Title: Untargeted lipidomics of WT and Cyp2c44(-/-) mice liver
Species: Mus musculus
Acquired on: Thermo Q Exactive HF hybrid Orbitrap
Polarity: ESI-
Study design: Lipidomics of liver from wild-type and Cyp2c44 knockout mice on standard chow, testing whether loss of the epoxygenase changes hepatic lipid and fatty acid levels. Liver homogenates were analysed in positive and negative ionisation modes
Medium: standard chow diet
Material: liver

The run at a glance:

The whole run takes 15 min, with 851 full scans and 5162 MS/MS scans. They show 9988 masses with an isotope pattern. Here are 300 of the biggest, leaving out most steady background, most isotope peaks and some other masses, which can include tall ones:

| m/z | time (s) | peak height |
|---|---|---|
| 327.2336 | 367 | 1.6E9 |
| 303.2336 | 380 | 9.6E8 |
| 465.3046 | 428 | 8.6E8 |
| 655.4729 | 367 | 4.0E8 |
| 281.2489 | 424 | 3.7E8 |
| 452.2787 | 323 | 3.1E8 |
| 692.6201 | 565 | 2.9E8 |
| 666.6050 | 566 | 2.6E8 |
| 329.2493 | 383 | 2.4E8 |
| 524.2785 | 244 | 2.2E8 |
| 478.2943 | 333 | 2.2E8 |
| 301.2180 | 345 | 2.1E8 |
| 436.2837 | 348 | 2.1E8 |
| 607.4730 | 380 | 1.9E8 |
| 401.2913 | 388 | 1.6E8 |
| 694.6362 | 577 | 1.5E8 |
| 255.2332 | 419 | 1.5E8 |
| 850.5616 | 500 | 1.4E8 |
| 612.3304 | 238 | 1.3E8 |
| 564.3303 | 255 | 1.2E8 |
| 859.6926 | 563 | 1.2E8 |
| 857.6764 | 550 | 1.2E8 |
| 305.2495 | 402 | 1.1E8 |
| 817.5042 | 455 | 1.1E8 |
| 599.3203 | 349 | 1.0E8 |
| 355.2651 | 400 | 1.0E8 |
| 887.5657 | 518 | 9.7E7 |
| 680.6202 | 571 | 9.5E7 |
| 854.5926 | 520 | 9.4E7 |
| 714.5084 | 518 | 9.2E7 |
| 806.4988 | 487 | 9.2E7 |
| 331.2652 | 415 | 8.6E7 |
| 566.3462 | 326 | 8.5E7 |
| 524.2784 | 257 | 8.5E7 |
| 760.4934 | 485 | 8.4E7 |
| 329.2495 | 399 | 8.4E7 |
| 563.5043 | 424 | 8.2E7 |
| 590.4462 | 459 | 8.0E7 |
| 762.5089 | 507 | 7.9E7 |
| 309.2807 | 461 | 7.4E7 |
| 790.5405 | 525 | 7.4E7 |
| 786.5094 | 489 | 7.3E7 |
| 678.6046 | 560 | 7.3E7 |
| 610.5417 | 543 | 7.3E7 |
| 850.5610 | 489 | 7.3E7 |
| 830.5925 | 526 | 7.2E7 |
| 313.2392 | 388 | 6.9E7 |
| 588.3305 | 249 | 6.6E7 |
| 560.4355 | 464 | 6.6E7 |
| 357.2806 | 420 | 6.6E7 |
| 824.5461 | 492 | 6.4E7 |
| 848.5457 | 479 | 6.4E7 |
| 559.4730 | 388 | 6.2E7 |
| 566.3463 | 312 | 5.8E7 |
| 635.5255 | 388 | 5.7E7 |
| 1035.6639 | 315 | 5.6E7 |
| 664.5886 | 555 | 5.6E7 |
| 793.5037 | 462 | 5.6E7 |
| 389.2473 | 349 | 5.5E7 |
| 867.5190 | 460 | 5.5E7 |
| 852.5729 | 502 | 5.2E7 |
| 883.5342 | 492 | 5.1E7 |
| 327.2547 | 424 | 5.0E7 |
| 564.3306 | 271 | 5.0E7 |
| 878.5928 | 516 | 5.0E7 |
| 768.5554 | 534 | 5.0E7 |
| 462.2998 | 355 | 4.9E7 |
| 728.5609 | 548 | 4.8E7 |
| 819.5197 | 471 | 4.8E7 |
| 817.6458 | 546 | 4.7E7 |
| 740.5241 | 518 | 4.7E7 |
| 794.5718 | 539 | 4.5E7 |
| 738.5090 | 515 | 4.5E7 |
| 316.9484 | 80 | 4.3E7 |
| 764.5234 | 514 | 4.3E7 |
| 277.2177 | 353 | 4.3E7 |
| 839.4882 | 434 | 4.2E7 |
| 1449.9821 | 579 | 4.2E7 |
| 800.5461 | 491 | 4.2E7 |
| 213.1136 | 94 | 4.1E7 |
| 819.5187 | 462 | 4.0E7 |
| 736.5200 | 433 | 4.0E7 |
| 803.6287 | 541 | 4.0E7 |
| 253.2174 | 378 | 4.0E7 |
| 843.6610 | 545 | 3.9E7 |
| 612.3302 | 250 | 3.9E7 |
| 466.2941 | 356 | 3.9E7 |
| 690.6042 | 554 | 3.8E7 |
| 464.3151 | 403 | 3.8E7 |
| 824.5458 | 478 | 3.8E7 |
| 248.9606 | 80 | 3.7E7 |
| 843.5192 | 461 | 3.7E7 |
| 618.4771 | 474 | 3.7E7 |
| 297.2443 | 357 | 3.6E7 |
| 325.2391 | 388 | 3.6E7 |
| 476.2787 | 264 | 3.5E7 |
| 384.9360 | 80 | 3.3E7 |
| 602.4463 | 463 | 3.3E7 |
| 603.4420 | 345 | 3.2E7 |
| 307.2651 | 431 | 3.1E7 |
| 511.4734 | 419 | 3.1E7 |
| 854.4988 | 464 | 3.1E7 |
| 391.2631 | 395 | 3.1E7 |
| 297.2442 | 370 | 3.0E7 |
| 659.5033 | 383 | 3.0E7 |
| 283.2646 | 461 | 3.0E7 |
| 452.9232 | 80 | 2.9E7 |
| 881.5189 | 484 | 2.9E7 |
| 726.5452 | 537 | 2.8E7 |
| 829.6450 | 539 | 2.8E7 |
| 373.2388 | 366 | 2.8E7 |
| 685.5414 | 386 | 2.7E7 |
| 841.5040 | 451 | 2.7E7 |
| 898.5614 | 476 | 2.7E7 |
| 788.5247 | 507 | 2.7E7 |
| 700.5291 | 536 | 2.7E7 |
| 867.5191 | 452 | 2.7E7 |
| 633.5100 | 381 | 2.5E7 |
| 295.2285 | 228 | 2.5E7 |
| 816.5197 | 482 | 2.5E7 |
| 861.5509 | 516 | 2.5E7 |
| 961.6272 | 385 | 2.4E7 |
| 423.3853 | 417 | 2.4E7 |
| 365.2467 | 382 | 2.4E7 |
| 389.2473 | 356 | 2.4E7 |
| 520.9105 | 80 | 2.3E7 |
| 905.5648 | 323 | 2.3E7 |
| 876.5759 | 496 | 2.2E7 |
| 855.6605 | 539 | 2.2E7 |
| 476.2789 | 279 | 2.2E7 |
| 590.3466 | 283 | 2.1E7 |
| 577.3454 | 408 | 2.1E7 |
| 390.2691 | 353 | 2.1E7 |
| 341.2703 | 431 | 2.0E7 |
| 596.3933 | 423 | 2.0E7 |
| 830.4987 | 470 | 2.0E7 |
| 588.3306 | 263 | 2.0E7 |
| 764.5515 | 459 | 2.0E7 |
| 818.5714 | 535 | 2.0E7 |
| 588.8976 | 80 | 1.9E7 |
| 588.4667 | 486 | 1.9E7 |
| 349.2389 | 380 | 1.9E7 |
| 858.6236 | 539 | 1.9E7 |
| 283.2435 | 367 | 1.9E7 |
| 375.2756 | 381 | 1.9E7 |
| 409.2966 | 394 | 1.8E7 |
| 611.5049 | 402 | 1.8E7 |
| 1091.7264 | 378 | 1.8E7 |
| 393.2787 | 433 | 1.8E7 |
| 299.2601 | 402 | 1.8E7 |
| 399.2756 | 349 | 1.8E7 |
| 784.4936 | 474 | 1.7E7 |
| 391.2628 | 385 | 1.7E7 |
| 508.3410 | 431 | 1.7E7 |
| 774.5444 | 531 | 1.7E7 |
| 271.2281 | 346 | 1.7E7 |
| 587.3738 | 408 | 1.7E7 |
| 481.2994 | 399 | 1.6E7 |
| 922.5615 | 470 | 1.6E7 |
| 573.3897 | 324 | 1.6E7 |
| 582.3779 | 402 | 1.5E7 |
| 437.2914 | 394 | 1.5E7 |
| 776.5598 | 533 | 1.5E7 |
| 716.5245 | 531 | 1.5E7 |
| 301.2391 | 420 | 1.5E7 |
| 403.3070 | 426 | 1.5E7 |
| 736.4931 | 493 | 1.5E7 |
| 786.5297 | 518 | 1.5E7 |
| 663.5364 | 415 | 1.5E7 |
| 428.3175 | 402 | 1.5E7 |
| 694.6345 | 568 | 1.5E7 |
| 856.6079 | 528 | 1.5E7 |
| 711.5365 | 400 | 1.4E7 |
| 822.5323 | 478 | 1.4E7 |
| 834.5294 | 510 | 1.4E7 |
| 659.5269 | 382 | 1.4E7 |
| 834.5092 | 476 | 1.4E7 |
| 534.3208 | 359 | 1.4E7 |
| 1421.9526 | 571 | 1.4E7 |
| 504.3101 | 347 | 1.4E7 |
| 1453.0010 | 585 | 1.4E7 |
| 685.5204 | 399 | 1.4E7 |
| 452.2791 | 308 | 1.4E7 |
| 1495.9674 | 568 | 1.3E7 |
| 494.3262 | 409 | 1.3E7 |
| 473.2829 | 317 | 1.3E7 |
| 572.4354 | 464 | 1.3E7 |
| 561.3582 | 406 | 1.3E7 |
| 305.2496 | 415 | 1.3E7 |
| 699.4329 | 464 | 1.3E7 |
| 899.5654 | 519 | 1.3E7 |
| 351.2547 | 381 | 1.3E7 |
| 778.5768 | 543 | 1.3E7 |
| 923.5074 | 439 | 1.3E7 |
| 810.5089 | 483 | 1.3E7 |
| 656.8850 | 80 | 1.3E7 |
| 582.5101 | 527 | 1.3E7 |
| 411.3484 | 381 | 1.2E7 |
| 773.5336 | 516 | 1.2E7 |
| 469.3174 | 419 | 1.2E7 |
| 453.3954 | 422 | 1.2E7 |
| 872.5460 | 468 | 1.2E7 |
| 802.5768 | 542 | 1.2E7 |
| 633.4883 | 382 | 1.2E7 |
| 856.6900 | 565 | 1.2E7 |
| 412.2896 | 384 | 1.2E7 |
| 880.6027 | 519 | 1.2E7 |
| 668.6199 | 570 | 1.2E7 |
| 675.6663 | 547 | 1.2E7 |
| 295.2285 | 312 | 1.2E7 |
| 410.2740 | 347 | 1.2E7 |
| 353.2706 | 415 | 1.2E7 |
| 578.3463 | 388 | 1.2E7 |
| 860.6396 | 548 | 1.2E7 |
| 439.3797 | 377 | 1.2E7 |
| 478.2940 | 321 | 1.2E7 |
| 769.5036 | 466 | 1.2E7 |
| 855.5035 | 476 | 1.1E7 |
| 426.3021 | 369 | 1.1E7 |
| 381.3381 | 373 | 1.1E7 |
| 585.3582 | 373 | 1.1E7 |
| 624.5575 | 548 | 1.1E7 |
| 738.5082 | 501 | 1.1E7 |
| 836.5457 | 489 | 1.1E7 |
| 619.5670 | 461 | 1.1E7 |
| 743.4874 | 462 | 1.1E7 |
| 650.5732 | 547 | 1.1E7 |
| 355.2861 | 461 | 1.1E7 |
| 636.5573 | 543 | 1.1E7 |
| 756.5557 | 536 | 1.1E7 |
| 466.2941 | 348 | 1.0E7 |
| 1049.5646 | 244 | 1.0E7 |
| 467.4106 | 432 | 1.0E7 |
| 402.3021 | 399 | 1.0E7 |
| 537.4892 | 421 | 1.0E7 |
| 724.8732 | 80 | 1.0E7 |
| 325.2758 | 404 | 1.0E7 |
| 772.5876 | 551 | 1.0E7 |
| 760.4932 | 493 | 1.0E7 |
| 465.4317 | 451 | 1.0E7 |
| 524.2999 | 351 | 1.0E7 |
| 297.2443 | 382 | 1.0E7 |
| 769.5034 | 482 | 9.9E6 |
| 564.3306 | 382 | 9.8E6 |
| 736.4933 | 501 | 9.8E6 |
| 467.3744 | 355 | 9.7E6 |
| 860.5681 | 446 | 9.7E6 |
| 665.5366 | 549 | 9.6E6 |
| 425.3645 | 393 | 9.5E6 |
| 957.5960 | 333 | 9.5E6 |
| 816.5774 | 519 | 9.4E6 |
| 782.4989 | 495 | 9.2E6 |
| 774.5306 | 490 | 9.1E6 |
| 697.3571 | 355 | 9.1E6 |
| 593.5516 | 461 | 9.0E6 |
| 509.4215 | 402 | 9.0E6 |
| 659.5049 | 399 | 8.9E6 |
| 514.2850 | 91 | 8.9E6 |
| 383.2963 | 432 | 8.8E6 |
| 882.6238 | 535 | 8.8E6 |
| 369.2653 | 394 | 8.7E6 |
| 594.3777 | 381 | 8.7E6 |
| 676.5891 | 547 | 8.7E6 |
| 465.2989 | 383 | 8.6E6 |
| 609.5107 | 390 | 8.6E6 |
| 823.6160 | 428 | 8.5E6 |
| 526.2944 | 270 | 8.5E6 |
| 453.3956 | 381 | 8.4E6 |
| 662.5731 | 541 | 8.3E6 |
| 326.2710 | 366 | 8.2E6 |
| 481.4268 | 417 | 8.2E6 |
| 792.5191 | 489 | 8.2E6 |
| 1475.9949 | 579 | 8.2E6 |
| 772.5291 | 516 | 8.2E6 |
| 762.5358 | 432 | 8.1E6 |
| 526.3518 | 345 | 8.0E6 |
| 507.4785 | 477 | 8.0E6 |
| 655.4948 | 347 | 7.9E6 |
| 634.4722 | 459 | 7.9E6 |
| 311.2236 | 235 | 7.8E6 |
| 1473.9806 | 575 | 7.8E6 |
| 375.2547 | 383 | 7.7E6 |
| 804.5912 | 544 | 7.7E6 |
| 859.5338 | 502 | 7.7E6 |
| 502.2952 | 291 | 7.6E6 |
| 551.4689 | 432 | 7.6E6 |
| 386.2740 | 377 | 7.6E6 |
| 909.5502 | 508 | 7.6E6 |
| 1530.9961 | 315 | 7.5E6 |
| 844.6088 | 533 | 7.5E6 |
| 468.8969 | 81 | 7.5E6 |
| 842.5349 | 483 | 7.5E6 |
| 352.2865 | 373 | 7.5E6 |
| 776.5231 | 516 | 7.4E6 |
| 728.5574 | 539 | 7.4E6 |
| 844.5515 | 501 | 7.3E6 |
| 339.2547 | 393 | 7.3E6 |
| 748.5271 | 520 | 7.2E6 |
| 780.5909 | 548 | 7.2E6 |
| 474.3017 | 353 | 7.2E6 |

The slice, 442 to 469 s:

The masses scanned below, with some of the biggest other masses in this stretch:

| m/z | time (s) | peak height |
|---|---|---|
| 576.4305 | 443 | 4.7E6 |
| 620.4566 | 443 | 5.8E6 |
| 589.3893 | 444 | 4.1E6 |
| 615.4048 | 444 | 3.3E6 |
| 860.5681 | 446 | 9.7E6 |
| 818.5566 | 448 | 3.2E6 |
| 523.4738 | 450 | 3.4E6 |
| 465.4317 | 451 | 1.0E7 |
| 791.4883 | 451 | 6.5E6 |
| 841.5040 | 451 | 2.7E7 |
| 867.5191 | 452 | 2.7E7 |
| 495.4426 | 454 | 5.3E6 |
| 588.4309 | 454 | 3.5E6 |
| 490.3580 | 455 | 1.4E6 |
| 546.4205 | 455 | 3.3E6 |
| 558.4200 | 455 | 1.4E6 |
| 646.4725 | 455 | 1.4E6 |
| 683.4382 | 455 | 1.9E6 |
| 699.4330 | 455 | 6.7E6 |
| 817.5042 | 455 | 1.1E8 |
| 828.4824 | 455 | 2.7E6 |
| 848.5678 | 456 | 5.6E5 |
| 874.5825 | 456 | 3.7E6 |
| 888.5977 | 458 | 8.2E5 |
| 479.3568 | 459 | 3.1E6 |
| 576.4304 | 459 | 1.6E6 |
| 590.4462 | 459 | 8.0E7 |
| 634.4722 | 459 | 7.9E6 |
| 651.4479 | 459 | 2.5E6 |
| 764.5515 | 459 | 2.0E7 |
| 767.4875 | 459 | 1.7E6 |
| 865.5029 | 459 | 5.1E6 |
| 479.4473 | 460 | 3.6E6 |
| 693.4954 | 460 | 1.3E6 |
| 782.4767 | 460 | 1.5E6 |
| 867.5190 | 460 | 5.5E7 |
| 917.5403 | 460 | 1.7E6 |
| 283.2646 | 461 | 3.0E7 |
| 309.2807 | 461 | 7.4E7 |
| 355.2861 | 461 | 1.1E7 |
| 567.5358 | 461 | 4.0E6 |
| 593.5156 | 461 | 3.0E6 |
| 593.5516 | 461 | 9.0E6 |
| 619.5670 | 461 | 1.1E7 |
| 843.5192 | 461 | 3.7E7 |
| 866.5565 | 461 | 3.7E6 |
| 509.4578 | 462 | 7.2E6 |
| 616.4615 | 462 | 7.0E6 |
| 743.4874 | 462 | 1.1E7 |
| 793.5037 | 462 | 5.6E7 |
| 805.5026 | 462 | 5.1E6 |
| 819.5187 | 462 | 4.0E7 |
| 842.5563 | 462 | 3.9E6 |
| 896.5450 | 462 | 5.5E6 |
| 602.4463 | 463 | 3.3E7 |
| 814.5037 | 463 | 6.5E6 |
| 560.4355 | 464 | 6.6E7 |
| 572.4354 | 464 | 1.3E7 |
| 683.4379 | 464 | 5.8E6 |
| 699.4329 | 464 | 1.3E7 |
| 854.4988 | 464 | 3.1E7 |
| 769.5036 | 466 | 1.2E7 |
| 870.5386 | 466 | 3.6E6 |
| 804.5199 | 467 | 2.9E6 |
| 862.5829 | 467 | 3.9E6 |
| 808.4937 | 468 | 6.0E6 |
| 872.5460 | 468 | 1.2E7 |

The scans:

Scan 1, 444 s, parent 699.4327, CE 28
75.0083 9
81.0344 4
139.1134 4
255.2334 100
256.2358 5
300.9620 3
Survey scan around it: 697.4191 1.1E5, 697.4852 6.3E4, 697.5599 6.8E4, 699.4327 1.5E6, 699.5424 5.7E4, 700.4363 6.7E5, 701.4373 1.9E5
Best ion formula, uncertain: C37H63O12-. Confidence 0.51.
Peak formulas, by exact mass:
255.2334: C16H31O2-
75.0083: C2H3O3-

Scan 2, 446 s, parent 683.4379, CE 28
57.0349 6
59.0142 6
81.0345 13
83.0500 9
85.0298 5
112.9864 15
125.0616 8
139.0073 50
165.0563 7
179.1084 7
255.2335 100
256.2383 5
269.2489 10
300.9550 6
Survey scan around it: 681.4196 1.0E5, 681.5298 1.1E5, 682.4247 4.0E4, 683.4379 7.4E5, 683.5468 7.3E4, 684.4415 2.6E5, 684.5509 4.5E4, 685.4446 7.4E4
Best ion formula, uncertain: C37H63O11-. This ion alone may not settle the call. Confidence 0.64.
Peak formulas, by exact mass:
269.2489: C17H33O2-
255.2335: C16H31O2-
179.1084: C11H15O2-
165.0563: C9H9O3-
125.0616: C7H9O2-
85.0298: C4H5O2-
83.0500: C5H7O-
81.0345: C5H5O-
59.0142: C2H3O2-
57.0349: C3H5O-

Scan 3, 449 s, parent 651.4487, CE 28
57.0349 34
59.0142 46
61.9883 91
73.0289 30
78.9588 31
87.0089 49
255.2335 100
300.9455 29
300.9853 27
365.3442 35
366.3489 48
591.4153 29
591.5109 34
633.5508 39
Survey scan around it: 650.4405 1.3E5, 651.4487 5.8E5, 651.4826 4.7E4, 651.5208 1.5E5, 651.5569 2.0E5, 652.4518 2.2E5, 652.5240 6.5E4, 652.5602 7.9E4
By mass alone: 87.0089 C3H3O3-, 73.0289 C3H5O2-, 59.0142 C2H3O2-, 57.0349 C3H5O-.

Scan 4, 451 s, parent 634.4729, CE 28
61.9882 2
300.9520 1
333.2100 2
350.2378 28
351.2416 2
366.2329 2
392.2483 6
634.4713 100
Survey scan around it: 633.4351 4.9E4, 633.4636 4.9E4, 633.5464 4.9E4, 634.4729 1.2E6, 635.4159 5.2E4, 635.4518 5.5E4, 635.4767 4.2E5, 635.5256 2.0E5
Tentative formulas, best first: C34H68NO7S- 0.47.

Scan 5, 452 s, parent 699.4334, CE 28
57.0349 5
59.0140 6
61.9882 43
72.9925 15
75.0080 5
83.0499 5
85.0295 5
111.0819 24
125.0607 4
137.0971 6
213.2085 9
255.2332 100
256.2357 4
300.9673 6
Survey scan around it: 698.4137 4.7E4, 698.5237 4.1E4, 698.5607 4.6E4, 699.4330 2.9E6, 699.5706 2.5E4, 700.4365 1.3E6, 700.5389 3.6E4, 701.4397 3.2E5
By mass alone: 137.0971 C9H13O-, 111.0819 C7H11O-, 59.0140 C2H3O2-, 57.0349 C3H5O-.

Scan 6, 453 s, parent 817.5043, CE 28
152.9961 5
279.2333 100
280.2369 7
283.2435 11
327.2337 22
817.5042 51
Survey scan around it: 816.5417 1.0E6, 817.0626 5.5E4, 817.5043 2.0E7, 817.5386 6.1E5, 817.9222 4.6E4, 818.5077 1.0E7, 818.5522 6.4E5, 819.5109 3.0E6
Level 3: PG 18:2_22:6 | C46H75O10P | [M-H]-.
Peak formulas, by exact mass:
817.5042: precursor
327.2337: C22H31O2-
283.2435: C21H31-
279.2333: C18H31O2-
152.9961: C3H6O5P-

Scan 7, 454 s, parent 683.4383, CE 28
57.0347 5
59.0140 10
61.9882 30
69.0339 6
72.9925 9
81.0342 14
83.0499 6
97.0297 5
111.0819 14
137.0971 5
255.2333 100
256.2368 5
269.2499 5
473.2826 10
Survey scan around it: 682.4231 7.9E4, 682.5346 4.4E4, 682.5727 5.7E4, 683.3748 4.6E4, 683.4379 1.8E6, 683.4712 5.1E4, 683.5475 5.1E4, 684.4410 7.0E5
By mass alone: 111.0819 C7H11O-, 97.0297 C5H5O2-, 59.0140 C2H3O2-.

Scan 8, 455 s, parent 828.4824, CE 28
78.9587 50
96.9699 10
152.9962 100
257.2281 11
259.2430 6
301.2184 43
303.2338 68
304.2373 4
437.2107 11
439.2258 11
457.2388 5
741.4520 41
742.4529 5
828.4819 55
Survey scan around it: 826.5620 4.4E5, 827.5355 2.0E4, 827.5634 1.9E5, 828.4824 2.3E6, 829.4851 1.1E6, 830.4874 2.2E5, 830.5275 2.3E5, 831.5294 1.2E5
phosphatidylserine; PS 20:4_20:5; C46H72NO10P; [M-H]-.
Peak formulas, by exact mass:
828.4819: precursor
741.4520: C43H66O8P- (C3H5NO2 lost)
457.2388: C30H33O4-
439.2258: C23H36O6P-
437.2107: C23H34O6P-
303.2338: C20H31O2-
301.2184: C20H29O2-
259.2430: C19H31-
257.2281: C19H29-
152.9962: C3H6O5P-
96.9699: H2O4P-
78.9587: O3P-

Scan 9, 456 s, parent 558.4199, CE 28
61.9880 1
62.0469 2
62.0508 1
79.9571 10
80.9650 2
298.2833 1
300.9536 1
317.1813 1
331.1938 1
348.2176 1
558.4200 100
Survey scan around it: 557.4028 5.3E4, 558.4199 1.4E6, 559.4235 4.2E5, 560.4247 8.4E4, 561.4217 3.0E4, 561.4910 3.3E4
Tentative formulas, best first: C31H60NO5S- 0.11.

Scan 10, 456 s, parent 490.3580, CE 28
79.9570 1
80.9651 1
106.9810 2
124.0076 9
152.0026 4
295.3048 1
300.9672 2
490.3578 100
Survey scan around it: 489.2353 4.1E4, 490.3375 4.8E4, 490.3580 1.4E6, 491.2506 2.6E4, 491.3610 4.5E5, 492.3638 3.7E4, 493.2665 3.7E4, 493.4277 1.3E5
C26H52NO5S-; most likely C26H53NO5S as [M-H]-. No structure assigned. Confidence 0.97.
Peak formulas, by exact mass:
490.3578: precursor
152.0026: C3H6NO4S-
124.0076: C2H6NO3S-
106.9810: C2H3O3S-
80.9651: HO3S-
Ranked candidates for C26H53NO5S [M-H]-:
CCCCCCCCCCCCCCCCCCCCCCC(O)C(=O)NCCS(=O)(=O)O (in silico), p=0.17
other, p=0.83

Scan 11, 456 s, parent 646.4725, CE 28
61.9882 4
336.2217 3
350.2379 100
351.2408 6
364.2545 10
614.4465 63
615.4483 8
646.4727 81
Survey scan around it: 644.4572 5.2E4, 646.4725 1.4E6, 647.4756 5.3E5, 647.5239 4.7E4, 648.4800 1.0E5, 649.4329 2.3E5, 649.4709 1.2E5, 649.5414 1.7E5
Best ion formula, uncertain: C35H68NO7S-. Confidence 0.79.
Peak formulas, by exact mass:
646.4727: precursor
614.4465: C34H64NO6S- (CH4O lost)
364.2545: C18H38NO4S-
350.2379: C17H36NO4S-

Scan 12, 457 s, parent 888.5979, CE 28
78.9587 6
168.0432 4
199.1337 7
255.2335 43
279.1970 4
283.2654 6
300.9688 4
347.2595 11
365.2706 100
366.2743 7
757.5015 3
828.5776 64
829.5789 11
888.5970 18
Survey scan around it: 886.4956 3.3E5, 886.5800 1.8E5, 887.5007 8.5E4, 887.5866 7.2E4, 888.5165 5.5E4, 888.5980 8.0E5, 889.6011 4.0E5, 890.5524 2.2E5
[M+HCOO]- of PC 38:3;O2, C46H86NO10P. Confidence 0.93.
Peak formulas, by exact mass:
888.5970: precursor
828.5776: C45H83NO10P- (C2H4O2 lost)
365.2706: C22H37O4-
347.2595: C22H35O3-
283.2654: C18H35O2-
279.1970: C17H27O3-
255.2335: C16H31O2-
199.1337: C11H19O3-
168.0432: C4H11NO4P-
78.9587: O3P-

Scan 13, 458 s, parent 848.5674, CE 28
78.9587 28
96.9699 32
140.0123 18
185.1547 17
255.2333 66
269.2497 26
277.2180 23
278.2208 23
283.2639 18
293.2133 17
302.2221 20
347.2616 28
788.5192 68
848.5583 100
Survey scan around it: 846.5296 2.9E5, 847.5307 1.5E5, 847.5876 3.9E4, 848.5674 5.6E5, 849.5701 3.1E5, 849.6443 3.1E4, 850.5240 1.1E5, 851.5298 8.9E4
No confident match or formula.

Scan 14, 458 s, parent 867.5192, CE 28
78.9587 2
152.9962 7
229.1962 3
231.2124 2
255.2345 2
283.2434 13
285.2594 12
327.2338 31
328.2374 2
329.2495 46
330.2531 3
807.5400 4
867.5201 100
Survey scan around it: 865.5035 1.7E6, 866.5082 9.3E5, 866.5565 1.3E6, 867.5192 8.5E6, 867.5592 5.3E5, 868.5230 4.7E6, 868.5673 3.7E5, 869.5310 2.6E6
The fragments point to phosphatidylglycerol (or its isomer BMP): PG 22:5_22:6, C50H77O10P, [M-H]-. Double-bond positions are not determined.
Peak formulas, by exact mass:
867.5201: precursor
329.2495: C22H33O2-
327.2338: C22H31O2-
285.2594: C21H33-
283.2434: C21H31-
231.2124: C17H27-
229.1962: C17H25-
152.9962: C3H6O5P-
78.9587: O3P-

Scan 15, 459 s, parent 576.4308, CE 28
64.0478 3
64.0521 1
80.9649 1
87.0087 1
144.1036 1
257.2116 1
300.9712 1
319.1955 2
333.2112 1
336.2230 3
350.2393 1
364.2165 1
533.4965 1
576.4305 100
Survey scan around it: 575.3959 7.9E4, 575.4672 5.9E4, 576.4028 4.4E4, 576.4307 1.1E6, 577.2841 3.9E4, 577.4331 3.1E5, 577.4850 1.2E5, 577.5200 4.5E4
Best ion formula, uncertain: C31H62NO6S-. Confidence 0.51.
Peak formulas, by exact mass:
576.4305: precursor
364.2165: C17H34NO5S-
336.2230: C16H34NO4S-
333.2112: C17H33O4S-
319.1955: C16H31O4S-
257.2116: C15H29O3-
144.1036: C7H14NO2-
87.0087: C3H3O3-
80.9649: HO3S-

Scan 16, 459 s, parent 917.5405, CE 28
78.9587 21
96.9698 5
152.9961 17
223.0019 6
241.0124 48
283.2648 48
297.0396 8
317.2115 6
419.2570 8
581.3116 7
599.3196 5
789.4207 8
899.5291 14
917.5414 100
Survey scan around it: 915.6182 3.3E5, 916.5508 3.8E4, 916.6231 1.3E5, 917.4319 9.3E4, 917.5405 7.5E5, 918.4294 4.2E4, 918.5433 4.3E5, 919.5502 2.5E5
The ion is C47H82O15P-. Confidence 0.97. Likely class: Glycerophospholipids.
Peak formulas, by exact mass:
917.5414: precursor
899.5291: C47H80O14P- (H2O lost)
789.4207: C39H66O14P-
599.3196: C27H52O12P-
581.3116: C27H50O11P-
419.2570: C21H40O6P-
317.2115: C20H29O3-
297.0396: C9H14O9P-
283.2648: C18H35O2-
241.0124: C6H10O8P-
223.0019: C6H8O7P-
152.9961: C3H6O5P-
96.9698: H2O4P-
78.9587: O3P-

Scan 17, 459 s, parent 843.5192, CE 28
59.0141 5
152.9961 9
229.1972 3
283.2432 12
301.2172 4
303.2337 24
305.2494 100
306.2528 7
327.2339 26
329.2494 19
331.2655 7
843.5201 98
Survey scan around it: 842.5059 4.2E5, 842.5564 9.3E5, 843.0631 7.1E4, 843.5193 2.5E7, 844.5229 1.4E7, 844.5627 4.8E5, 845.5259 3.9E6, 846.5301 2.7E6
Level 3: PG 42:9 | C48H77O10P | [M-H]-.
Peak formulas, by exact mass:
843.5201: precursor
331.2655: C22H35O2-
329.2494: C22H33O2-
327.2339: C22H31O2-
305.2494: C20H33O2-
303.2337: C20H31O2-
301.2172: C20H29O2-
283.2432: C21H31-
152.9961: C3H6O5P-
59.0141: C2H3O2-

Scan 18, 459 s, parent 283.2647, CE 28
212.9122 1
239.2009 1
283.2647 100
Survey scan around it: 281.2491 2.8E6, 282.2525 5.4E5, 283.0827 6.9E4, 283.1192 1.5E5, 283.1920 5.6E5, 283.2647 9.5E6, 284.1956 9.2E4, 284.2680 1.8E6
The ion is C18H35O2-. A better scan would help confirm this.

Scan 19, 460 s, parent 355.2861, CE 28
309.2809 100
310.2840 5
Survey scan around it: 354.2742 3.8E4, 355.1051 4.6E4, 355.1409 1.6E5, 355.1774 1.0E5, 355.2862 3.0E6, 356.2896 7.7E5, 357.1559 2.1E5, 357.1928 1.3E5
The ion is C21H39O4-. Confidence 1.00.
Peak formulas, by exact mass:
309.2809: C20H37O2- (CH2O2 lost)

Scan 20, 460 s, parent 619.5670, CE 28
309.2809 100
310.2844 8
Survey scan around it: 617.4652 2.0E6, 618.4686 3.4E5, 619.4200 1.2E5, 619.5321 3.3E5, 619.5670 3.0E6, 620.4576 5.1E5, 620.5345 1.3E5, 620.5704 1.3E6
The ion is C40H75O4-. Confidence 0.95. Likely class: Fatty Acyls.
Peak formulas, by exact mass:
309.2809: C20H37O2-

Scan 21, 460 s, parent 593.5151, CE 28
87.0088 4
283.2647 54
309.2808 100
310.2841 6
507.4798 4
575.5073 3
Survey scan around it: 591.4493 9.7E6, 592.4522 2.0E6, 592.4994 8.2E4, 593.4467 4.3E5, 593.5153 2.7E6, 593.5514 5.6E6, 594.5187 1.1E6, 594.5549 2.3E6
C37H69O5-; most likely C37H70O5 as [M-H]-. No structure assigned. Confidence 0.76. The spectrum may be mixed.
Peak formulas, by exact mass:
507.4798: C33H63O3- (C4H6O2 lost)
309.2808: C20H37O2-
283.2647: C18H35O2-

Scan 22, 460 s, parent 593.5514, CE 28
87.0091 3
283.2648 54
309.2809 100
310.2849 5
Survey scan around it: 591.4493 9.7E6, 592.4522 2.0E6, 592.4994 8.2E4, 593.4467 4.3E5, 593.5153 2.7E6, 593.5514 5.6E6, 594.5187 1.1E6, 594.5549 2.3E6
The ion is C38H73O4-. Confidence 0.94.
Peak formulas, by exact mass:
309.2809: C20H37O2-
283.2648: C18H35O2-

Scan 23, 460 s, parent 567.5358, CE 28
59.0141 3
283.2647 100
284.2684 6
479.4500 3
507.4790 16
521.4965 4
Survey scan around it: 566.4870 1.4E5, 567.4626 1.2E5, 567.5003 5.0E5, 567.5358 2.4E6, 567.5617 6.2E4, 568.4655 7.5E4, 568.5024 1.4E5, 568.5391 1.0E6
The ion is C36H71O4-. Confidence 0.99.
Peak formulas, by exact mass:
521.4965: C34H65O3- (C2H6O lost)
507.4790: C33H63O3- (C3H8O lost)
283.2647: C18H35O2-

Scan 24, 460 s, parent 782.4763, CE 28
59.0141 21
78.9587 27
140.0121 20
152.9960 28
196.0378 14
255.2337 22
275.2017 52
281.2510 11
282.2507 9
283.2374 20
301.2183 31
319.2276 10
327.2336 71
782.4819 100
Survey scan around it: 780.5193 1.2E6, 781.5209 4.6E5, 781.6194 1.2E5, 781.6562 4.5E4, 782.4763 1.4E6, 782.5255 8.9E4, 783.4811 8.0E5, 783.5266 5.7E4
Fragments are those of a phosphatidylethanolamine. Mass fits PE 40:10, C45H70NO8P, as [M-H]-. Only the total of carbons and double bonds is known.
Peak formulas, by exact mass:
782.4819: precursor
327.2336: C22H31O2-
319.2276: C20H31O3-
301.2183: C20H29O2-
275.2017: C18H27O2-
255.2337: C16H31O2-
196.0378: C5H11NO5P-
152.9960: C3H6O5P-
140.0121: C2H7NO4P-
78.9587: O3P-
59.0141: C2H3O2-

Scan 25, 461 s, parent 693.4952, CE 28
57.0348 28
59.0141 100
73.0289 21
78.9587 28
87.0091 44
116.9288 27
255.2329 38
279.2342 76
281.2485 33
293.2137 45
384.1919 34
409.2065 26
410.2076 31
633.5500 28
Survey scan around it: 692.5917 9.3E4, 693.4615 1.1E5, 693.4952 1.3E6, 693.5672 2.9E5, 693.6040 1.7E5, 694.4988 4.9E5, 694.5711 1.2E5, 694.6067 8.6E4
Best ion formula, uncertain: C38H68F3O7-. This ion alone may not settle the call. Confidence 0.52.
Peak formulas, by exact mass:
409.2065: C19H31F2O7-
281.2485: C18H33O2-
255.2329: C16H31O2-
87.0091: C3H3O3-
73.0289: C3H5O2-
59.0141: C2H3O2-
57.0348: C3H5O-

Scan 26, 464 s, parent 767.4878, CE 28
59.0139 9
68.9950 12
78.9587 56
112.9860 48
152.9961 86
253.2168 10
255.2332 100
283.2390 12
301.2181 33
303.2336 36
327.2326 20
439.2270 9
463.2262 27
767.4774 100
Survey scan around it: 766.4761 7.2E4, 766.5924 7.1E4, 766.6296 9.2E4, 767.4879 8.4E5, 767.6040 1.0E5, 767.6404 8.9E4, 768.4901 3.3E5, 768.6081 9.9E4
Level 3: PG 16:0_20:5 | C42H73O10P | [M-H]-. Double-bond positions are not determined.
Peak formulas, by exact mass:
463.2262: C25H36O6P-
439.2270: C23H36O6P-
327.2326: C22H31O2-
303.2336: C20H31O2-
301.2181: C20H29O2-
255.2332: C16H31O2-
253.2168: C16H29O2-
152.9961: C3H6O5P-
78.9587: O3P-
59.0139: C2H3O2-

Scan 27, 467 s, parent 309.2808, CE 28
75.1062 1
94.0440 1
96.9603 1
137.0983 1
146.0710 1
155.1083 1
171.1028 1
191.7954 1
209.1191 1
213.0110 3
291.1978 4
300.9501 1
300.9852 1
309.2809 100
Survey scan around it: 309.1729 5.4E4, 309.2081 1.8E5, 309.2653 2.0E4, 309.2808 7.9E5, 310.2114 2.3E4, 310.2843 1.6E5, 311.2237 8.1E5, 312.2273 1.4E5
Best ion formula, uncertain: C20H37O2-. May be an in-source fragment.

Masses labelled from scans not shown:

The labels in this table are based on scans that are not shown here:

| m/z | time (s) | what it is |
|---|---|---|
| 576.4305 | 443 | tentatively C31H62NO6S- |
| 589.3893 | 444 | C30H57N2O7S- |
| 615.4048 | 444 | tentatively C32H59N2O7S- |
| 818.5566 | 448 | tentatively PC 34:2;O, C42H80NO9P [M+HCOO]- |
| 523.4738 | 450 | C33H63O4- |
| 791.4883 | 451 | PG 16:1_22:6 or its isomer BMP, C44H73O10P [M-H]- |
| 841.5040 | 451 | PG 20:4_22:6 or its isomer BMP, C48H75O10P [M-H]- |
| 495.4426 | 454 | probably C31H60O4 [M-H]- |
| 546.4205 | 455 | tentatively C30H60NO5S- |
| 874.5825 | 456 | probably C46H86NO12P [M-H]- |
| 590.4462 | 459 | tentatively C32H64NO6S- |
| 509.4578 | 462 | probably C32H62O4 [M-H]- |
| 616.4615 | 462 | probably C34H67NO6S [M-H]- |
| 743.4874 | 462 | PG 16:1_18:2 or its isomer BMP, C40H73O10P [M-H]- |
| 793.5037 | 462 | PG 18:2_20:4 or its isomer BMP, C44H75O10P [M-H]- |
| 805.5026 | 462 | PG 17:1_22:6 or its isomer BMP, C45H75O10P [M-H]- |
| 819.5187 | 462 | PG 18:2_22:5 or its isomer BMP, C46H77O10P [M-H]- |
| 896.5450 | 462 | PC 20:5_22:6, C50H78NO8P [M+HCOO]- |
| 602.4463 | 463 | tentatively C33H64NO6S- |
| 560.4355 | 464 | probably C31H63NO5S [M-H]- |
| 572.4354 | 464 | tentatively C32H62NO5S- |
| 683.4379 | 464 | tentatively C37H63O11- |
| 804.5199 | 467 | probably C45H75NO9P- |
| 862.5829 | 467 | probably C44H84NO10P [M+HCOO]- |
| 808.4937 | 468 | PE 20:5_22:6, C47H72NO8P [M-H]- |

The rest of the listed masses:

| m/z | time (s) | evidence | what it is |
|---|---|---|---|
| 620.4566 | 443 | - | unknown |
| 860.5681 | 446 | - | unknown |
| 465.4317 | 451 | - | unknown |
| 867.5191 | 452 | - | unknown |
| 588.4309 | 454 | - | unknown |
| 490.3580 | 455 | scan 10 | probably C26H53NO5S [M-H]- |
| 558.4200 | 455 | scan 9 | unknown |
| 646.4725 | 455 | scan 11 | tentatively C35H68NO7S- |
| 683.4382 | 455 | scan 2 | tentatively C37H63O11- |
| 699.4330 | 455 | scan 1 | tentatively C37H63O12- |
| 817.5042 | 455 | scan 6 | PG 18:2_22:6 or its isomer BMP, C46H75O10P [M-H]- |
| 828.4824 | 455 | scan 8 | PS 20:4_20:5, C46H72NO10P [M-H]- |
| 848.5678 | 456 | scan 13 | unknown |
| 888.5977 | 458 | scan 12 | PC 38:3;O2, C46H86NO10P [M+HCOO]- |
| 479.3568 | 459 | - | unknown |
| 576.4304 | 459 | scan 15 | tentatively C31H62NO6S- |
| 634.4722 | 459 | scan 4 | unknown |
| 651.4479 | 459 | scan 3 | unknown |
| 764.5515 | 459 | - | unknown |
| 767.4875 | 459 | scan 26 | PG 16:0_20:5 or its isomer BMP, C42H73O10P [M-H]- |
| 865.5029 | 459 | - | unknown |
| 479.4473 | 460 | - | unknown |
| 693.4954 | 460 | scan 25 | tentatively C38H68F3O7- |
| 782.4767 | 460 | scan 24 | PE 40:10, C45H70NO8P [M-H]- |
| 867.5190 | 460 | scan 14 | PG 22:5_22:6 or its isomer BMP, C50H77O10P [M-H]- |
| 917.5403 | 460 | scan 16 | C47H82O15P- |
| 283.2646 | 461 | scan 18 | probably C18H35O2- |
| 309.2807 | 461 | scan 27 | tentatively C20H37O2- |
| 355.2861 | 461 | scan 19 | C21H39O4- |
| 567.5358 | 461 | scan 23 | C36H71O4- |
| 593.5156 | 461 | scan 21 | probably C37H70O5 [M-H]- (the spectrum may be mixed) |
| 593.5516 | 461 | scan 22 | C38H73O4- |
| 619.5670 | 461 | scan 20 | C40H75O4- |
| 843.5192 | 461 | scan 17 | PG 42:9 or its isomer BMP, C48H77O10P [M-H]- |
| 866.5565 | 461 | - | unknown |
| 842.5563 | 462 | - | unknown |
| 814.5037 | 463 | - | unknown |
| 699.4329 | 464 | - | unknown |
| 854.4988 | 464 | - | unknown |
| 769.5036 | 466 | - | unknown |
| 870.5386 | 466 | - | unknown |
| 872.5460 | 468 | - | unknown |